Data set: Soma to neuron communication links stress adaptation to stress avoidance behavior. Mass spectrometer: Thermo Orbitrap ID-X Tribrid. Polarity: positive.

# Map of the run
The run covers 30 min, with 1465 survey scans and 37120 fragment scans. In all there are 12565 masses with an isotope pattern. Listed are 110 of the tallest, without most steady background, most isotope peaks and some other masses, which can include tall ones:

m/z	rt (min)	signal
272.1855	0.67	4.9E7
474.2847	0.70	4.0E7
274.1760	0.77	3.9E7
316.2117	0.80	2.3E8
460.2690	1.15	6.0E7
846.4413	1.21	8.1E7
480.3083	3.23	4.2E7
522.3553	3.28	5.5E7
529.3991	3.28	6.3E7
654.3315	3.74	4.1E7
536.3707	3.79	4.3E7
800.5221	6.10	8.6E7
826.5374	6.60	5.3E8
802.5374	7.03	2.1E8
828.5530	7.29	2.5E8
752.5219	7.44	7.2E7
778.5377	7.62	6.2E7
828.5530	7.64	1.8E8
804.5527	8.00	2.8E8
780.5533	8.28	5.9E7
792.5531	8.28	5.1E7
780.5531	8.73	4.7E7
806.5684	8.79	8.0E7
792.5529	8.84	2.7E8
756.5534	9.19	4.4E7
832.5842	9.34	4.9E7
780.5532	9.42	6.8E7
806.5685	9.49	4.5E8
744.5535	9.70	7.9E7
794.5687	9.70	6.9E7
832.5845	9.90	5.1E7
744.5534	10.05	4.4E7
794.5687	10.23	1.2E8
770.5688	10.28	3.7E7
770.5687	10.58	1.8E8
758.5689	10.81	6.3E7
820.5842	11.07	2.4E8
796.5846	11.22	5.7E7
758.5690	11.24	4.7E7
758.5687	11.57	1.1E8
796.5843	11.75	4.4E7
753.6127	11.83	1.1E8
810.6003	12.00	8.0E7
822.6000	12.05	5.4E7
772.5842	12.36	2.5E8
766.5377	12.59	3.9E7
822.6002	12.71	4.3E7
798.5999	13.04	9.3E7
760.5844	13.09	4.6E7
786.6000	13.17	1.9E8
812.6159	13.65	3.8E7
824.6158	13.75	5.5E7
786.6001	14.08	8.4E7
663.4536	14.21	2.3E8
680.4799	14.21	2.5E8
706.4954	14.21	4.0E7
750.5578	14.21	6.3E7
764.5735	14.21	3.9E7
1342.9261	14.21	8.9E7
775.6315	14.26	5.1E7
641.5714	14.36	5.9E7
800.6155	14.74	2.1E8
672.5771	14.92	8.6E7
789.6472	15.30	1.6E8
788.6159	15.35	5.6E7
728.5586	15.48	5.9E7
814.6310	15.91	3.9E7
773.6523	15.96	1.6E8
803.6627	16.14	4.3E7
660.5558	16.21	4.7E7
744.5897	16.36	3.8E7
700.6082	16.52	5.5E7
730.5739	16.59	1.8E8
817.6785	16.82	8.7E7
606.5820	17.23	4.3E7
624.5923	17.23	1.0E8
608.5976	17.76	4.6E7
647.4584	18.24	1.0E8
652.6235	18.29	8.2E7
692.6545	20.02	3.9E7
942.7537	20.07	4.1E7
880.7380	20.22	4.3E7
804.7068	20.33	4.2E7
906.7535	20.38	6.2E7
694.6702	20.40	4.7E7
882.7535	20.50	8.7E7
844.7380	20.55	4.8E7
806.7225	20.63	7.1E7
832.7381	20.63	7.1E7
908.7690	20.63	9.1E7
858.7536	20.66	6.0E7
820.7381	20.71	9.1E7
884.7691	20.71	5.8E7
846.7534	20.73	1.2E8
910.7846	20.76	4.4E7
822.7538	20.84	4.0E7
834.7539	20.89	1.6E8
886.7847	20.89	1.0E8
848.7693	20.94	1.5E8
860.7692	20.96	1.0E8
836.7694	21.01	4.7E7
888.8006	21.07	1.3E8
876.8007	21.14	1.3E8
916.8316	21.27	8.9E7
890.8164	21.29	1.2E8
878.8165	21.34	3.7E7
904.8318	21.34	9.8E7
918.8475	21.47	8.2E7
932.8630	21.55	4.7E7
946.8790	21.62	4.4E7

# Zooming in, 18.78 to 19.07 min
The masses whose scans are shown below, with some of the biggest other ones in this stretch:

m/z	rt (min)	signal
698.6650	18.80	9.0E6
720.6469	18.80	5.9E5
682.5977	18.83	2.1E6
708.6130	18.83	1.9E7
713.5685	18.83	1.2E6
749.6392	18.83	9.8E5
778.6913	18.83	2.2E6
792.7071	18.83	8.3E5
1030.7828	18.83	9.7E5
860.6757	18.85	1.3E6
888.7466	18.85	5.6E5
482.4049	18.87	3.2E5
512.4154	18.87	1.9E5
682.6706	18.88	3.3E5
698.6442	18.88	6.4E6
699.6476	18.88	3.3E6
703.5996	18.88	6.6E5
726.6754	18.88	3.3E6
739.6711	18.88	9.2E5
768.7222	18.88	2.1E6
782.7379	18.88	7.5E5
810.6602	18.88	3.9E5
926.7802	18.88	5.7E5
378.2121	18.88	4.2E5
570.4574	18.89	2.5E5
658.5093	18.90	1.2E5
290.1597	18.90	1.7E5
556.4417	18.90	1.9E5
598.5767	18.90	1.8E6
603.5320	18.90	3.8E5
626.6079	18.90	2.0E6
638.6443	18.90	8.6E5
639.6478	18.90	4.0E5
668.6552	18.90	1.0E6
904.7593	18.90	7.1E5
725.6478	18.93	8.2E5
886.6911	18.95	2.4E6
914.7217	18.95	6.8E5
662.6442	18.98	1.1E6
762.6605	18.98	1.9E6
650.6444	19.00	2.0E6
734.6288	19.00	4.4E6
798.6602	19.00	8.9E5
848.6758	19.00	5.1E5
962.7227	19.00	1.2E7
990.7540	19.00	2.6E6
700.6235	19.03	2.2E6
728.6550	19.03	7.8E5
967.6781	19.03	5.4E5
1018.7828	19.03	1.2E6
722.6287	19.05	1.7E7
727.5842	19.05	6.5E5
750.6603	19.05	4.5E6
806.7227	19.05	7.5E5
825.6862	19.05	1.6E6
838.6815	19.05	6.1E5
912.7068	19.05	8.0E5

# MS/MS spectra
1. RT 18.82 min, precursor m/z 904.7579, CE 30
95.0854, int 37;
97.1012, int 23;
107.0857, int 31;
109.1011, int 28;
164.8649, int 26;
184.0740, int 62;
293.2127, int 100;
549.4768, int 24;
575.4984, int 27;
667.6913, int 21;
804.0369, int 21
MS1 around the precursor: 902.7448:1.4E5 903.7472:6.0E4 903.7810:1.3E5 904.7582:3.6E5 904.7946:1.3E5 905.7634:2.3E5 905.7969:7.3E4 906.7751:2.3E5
Small ions: 109.1011 C8H13+, 107.0857 C8H11+, 97.1012 C7H13+, 95.0854 C7H11+.

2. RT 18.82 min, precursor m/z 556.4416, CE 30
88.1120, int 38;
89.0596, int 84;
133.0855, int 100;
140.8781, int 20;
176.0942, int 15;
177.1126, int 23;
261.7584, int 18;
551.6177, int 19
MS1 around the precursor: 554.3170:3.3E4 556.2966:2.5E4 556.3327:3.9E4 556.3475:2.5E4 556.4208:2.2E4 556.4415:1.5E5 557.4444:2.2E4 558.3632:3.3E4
Fragment formulas: 177.1126 C8H17O4+, 133.0855 C6H13O3+, 89.0596 C4H9O2+. The ion is C28H62NO9+.

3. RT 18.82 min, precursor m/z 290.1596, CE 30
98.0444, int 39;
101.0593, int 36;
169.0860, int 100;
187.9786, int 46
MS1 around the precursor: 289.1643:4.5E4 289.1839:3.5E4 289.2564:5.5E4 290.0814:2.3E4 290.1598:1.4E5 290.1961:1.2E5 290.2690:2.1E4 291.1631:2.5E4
Assigned product ions: 169.0860 C9H13O3+, 101.0593 C5H9O2+. Tentative composition C13H24NO6+. The spectrum may be mixed.
Chance of each structure for C13H23NO6 [M+H]+:
- diethyl 2-[(2S)-4-methyl-1-nitropentan-2-yl]propanedioate, CCOC(=O)C(C(=O)OCC)C(CC(C)C)C[N+](=O)[O-] (28%)
- none of these (72%)

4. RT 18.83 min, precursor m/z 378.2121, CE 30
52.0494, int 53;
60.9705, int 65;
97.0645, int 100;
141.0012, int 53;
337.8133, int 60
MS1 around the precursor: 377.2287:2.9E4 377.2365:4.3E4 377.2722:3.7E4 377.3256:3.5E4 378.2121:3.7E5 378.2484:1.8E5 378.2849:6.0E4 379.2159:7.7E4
Tentative composition C17H32NO8+. This scan alone may not settle the call. Some main peaks are unassigned, so the spectrum may be mixed.

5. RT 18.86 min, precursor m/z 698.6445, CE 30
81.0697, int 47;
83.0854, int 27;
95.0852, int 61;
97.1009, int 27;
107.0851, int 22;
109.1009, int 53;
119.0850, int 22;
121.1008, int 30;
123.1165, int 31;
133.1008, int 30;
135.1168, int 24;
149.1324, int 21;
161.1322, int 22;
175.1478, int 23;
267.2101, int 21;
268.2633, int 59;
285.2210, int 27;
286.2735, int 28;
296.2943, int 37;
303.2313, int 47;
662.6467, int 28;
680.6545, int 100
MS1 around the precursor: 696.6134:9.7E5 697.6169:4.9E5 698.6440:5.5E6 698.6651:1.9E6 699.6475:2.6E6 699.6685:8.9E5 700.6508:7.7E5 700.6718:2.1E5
Small ions: 123.1165 C9H15+, 121.1008 C9H13+, 109.1009 C8H13+, 95.0852 C7H11+, 81.0697 C6H9+.

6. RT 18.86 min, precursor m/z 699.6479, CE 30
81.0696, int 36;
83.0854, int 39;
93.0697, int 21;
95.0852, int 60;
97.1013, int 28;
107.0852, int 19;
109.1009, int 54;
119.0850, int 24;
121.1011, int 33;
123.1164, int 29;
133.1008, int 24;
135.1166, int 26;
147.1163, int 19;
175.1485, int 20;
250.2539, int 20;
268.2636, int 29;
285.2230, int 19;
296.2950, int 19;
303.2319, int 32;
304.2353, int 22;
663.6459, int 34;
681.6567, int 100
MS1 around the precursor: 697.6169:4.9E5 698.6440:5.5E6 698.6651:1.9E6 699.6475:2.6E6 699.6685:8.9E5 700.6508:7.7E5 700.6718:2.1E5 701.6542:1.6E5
Small ions: 121.1011 C9H13+, 109.1009 C8H13+, 95.0852 C7H11+, 83.0854 C6H11+, 81.0696 C6H9+.

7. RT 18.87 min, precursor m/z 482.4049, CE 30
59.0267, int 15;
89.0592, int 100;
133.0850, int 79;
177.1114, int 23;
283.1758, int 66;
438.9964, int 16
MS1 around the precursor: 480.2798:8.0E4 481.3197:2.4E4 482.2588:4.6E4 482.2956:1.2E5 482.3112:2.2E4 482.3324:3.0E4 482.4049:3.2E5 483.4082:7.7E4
Likely formula C25H52O7 ([M+NH4]+, ion C25H56NO7+). Likely class: Organooxygen compounds.
Chance of each structure for C25H52O7 [M+NH4]+:
- CCCCCCCCCCCCCOCCOCCOCCOCCOCCOCCO (28%)
- CCCCCCCCCCCC(C)OCCOCCOCCOCCOCCOCCO (in silico) (6%)
- none of these (66%)

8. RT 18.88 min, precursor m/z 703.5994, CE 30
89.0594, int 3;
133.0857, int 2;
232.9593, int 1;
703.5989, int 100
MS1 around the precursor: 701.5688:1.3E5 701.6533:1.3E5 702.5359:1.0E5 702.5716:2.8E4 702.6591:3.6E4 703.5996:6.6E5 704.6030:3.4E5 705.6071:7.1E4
Tentative composition C43H84KO4+. This ion alone may not settle the call.

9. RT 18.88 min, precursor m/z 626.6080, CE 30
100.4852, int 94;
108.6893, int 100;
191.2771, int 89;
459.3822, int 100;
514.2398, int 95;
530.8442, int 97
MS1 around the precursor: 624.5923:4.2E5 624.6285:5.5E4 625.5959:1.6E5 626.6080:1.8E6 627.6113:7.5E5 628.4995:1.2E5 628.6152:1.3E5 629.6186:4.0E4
Tentative composition C39H80NO4+. Some main peaks are unassigned, so the spectrum may be mixed.

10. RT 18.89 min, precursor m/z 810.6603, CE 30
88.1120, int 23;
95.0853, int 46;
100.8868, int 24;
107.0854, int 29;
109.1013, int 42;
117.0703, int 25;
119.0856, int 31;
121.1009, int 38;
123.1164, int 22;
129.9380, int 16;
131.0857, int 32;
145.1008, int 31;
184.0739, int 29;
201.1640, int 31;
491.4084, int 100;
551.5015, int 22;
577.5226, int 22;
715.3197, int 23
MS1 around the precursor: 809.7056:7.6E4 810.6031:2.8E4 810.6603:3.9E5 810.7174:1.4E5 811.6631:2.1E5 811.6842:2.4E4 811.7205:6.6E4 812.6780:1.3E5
Fragment formulas: 491.4084 C31H55O4+, 95.0853 C7H11+. The ion is C51H88NO6+. Likely class: Glycerolipids.

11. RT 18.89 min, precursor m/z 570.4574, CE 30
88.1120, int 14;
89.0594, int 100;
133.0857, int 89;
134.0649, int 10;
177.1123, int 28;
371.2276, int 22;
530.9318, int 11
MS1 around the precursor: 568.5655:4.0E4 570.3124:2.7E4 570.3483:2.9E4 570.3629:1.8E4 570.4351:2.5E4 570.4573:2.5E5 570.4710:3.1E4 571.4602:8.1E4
Assigned ions: 371.2276 C16H35O9+, 177.1123 C8H17O4+, 133.0857 C6H13O3+, 89.0594 C4H9O2+. Likely formula C29H60O9 ([M+NH4]+, ion C29H64NO9+).
Chance of each structure for C29H60O9 [M+NH4]+:
- CCCCCCCCCCCC(C)OCCOCCOCCOCCOCCOCCOCCOCCO (26%)
- CCCCCCCCCCCCCOCCOCCOCCOCCOCCOCCOCCOCCO (14%)
- CCCCCCCCCCC(CC)OCCOCCOCCOCCOCCOCCOCCOCCO (in silico) (4%)
- CCCCCCC(CCCCCC)OCCOCCOCCOCCOCCOCCOCCOCCO (in silico) (3%)
- none of these (53%)

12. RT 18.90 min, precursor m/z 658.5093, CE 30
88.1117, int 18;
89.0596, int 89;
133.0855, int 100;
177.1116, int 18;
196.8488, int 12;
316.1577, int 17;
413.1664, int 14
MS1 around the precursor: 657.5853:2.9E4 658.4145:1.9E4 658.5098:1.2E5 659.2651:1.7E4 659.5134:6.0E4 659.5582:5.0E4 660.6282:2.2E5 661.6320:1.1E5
Assigned product ions: 177.1116 C8H17O4+, 133.0855 C6H13O3+, 89.0596 C4H9O2+. Likely formula C33H68O11 ([M+NH4]+, ion C33H72NO11+). Likely class: Organooxygen compounds.
Chance of each structure for C33H68O11 [M+NH4]+:
- C13-Alcohol-10-ethoxylate, CCCCCCCCCCCCCOCCOCCOCCOCCOCCOCCOCCOCCOCCOCCO (22%)
- CCCCCCCCCCCC(C)OCCOCCOCCOCCOCCOCCOCCOCCOCCOCCO (20%)
- CC(C)CCCCCCCCCCOCCOCCOCCOCCOCCOCCOCCOCCOCCOCCO (5%)
- none of these (53%)

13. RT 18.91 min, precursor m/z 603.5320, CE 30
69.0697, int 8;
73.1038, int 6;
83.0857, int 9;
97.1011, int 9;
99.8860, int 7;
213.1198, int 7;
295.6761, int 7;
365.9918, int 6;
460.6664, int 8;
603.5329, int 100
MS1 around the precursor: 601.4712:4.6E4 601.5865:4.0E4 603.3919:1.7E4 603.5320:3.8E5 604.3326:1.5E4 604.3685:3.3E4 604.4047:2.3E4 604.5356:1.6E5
Tentative composition C37H72NaO4+. This ion alone may not settle the call.

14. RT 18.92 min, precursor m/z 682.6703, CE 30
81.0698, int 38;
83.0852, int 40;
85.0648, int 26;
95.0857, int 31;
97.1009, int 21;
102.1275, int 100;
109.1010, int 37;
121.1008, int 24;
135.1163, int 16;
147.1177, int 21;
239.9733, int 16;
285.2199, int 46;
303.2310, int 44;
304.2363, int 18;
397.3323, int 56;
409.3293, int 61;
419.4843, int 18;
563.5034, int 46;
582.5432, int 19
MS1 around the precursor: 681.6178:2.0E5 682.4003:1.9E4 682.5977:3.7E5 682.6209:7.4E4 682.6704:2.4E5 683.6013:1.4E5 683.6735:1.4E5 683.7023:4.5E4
Fragment formulas: 109.1010 C8H13+, 83.0852 C6H11+, 81.0698 C6H9+. Tentative composition C43H88NO4+. The spectrum may be mixed.

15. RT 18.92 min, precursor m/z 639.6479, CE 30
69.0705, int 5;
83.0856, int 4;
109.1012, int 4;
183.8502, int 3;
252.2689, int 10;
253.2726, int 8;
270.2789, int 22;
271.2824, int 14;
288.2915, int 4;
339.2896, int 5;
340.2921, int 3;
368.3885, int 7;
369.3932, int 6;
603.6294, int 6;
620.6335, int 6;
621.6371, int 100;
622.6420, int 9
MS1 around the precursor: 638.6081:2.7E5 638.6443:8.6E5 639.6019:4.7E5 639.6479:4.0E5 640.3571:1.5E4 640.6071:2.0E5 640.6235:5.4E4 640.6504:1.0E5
The ion is C41H84NO3+. What was isolated is the M+1 isotope of that ion. The spectrum may be mixed.

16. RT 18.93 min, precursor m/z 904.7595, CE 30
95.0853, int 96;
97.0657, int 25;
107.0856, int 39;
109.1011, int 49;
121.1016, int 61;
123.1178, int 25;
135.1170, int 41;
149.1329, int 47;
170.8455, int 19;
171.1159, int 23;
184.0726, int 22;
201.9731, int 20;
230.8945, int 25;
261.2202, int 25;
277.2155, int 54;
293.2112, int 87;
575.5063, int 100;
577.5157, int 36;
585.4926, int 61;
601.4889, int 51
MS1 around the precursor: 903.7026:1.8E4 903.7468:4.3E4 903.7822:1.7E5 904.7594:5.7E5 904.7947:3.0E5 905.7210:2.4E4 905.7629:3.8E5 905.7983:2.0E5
Tentative composition C55H102NO8+. This spectrum alone may not be enough to confirm it.

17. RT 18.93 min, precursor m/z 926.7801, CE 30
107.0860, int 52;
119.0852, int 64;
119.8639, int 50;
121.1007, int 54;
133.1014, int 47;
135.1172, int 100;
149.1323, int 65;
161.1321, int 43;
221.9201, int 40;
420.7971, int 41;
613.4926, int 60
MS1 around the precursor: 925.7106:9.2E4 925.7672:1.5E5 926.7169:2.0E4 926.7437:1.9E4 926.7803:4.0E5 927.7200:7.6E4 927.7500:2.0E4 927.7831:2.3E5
Peaks explained: 149.1323 C11H17+, 135.1172 C10H15+, 121.1007 C9H13+, 119.0852 C9H11+. Tentative composition C58H104NO7+.
Chance of each structure for C58H100O7 [M+NH4]+:
- CCCCCCCCCCC=CCCCCCCCCCCCC(=O)OCC1OC(OC2CCC3(C)C(=CCC4C3CCC3(C)C(C(C)C=CC(C)C(C)C)CCC43)C2)C(O)C(O)C1O (16%)
- none of these (84%)

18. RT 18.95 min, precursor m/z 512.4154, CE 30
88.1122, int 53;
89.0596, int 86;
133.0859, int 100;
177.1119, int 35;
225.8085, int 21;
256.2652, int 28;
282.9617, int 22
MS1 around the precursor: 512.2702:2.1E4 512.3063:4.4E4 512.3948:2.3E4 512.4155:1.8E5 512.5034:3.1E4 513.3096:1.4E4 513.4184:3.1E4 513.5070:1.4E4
Peaks explained: 177.1119 C8H17O4+, 133.0859 C6H13O3+, 89.0596 C4H9O2+. The ion is C26H58NO8+.

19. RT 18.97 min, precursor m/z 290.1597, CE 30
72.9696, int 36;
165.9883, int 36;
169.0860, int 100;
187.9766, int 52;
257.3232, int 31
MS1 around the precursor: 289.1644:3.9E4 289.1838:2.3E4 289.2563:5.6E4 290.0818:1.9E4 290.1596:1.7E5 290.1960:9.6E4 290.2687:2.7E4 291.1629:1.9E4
Tentative composition C13H24NO6+. Some main peaks are unassigned, so the spectrum may be mixed.

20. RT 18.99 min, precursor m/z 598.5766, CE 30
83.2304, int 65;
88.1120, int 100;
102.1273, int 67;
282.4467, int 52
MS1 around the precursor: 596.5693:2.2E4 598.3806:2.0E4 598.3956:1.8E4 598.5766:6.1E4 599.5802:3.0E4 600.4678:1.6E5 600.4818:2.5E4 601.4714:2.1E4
Tentative composition C37H76NO4+.

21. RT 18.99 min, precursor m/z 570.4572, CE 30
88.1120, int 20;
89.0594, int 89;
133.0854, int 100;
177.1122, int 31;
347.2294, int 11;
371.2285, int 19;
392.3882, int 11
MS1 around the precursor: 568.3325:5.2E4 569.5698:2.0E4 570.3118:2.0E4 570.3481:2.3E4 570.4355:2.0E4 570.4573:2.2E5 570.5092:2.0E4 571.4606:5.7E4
Fragments: 133.0854 C6H13O3+, 89.0594 C4H9O2+. The ion is C29H64NO9+. Likely class: Organooxygen compounds.

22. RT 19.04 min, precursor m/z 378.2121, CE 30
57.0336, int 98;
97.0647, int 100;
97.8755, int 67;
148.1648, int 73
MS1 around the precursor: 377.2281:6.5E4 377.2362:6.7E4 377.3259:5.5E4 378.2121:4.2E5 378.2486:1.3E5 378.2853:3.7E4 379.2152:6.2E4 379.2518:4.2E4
The ion is C17H32NO8+. This scan alone may not settle the call.

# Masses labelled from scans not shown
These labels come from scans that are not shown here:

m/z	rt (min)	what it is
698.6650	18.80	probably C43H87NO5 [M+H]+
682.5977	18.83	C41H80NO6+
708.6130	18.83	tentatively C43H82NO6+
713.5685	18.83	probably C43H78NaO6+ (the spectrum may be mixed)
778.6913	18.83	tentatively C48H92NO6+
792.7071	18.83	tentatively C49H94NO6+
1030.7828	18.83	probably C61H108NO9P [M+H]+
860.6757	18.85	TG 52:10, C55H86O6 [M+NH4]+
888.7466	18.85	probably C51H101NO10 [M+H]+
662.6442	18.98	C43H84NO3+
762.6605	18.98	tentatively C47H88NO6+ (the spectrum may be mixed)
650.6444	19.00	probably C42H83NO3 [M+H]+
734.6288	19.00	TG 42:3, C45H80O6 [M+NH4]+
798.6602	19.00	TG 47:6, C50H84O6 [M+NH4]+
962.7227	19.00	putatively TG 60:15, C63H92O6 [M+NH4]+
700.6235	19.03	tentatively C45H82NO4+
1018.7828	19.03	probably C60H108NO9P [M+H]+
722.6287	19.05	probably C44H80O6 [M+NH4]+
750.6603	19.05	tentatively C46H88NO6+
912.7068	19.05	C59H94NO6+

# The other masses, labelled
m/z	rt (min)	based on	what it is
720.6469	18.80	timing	probably [M+Na]+ of the molecule that gives 698.6650 (C43H87NO5)
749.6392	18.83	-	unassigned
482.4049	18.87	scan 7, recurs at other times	probably C25H52O7 [M+NH4]+ (perhaps background, or a peak's tail)
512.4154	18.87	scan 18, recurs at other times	C26H58NO8+ (perhaps background, or a peak's tail)
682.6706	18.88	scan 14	tentatively C43H88NO4+ (the spectrum may be mixed)
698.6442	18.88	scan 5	unassigned
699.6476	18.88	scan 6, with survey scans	probably an isotope peak of 698.6442
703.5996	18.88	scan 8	tentatively C43H84KO4+
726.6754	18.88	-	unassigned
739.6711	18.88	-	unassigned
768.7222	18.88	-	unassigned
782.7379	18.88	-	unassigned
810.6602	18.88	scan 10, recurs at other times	C51H88NO6+ (perhaps background, or a peak's tail)
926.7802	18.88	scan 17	tentatively C58H104NO7+
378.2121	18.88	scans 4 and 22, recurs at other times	tentatively C17H32NO8+ (the spectrum may be mixed) (perhaps background, or a peak's tail)
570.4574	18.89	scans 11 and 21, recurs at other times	probably C29H60O9 [M+NH4]+ (perhaps background, or a peak's tail)
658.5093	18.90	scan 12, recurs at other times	probably C33H68O11 [M+NH4]+ (perhaps background, or a peak's tail)
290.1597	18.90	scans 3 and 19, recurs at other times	tentatively C13H24NO6+ (the spectrum may be mixed) (perhaps background, or a peak's tail)
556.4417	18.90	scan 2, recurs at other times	C28H62NO9+ (perhaps background, or a peak's tail)
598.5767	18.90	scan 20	tentatively C37H76NO4+
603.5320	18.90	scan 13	tentatively C37H72NaO4+
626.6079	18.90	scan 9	tentatively C39H80NO4+ (the spectrum may be mixed)
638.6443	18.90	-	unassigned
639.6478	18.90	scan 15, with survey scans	probably an isotope peak of 638.6443
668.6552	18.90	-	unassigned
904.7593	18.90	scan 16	tentatively C55H102NO8+
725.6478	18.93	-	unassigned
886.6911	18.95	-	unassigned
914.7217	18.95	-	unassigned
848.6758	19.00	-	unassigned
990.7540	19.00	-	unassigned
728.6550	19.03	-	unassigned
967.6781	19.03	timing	probably [M+Na]+ of the molecule that gives 962.7227 (putatively TG 60:15)
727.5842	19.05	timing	probably [M+Na]+ of the molecule that gives 722.6287 (C44H80O6)
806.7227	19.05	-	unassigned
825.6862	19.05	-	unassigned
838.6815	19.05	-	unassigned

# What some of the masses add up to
- At 18.80 min, 2 masses probably come from one molecule, C43H87NO5: 698.6650 [M+H]+ and 720.6469 [M+Na]+.
- At 19.00 min, 2 masses probably come from one molecule, putatively TG 60:15 (C63H92O6): 962.7227 [M+NH4]+ and 967.6781 [M+Na]+.
- At 19.05 min, 2 masses probably come from one molecule, C44H80O6: 722.6287 [M+NH4]+ and 727.5842 [M+Na]+.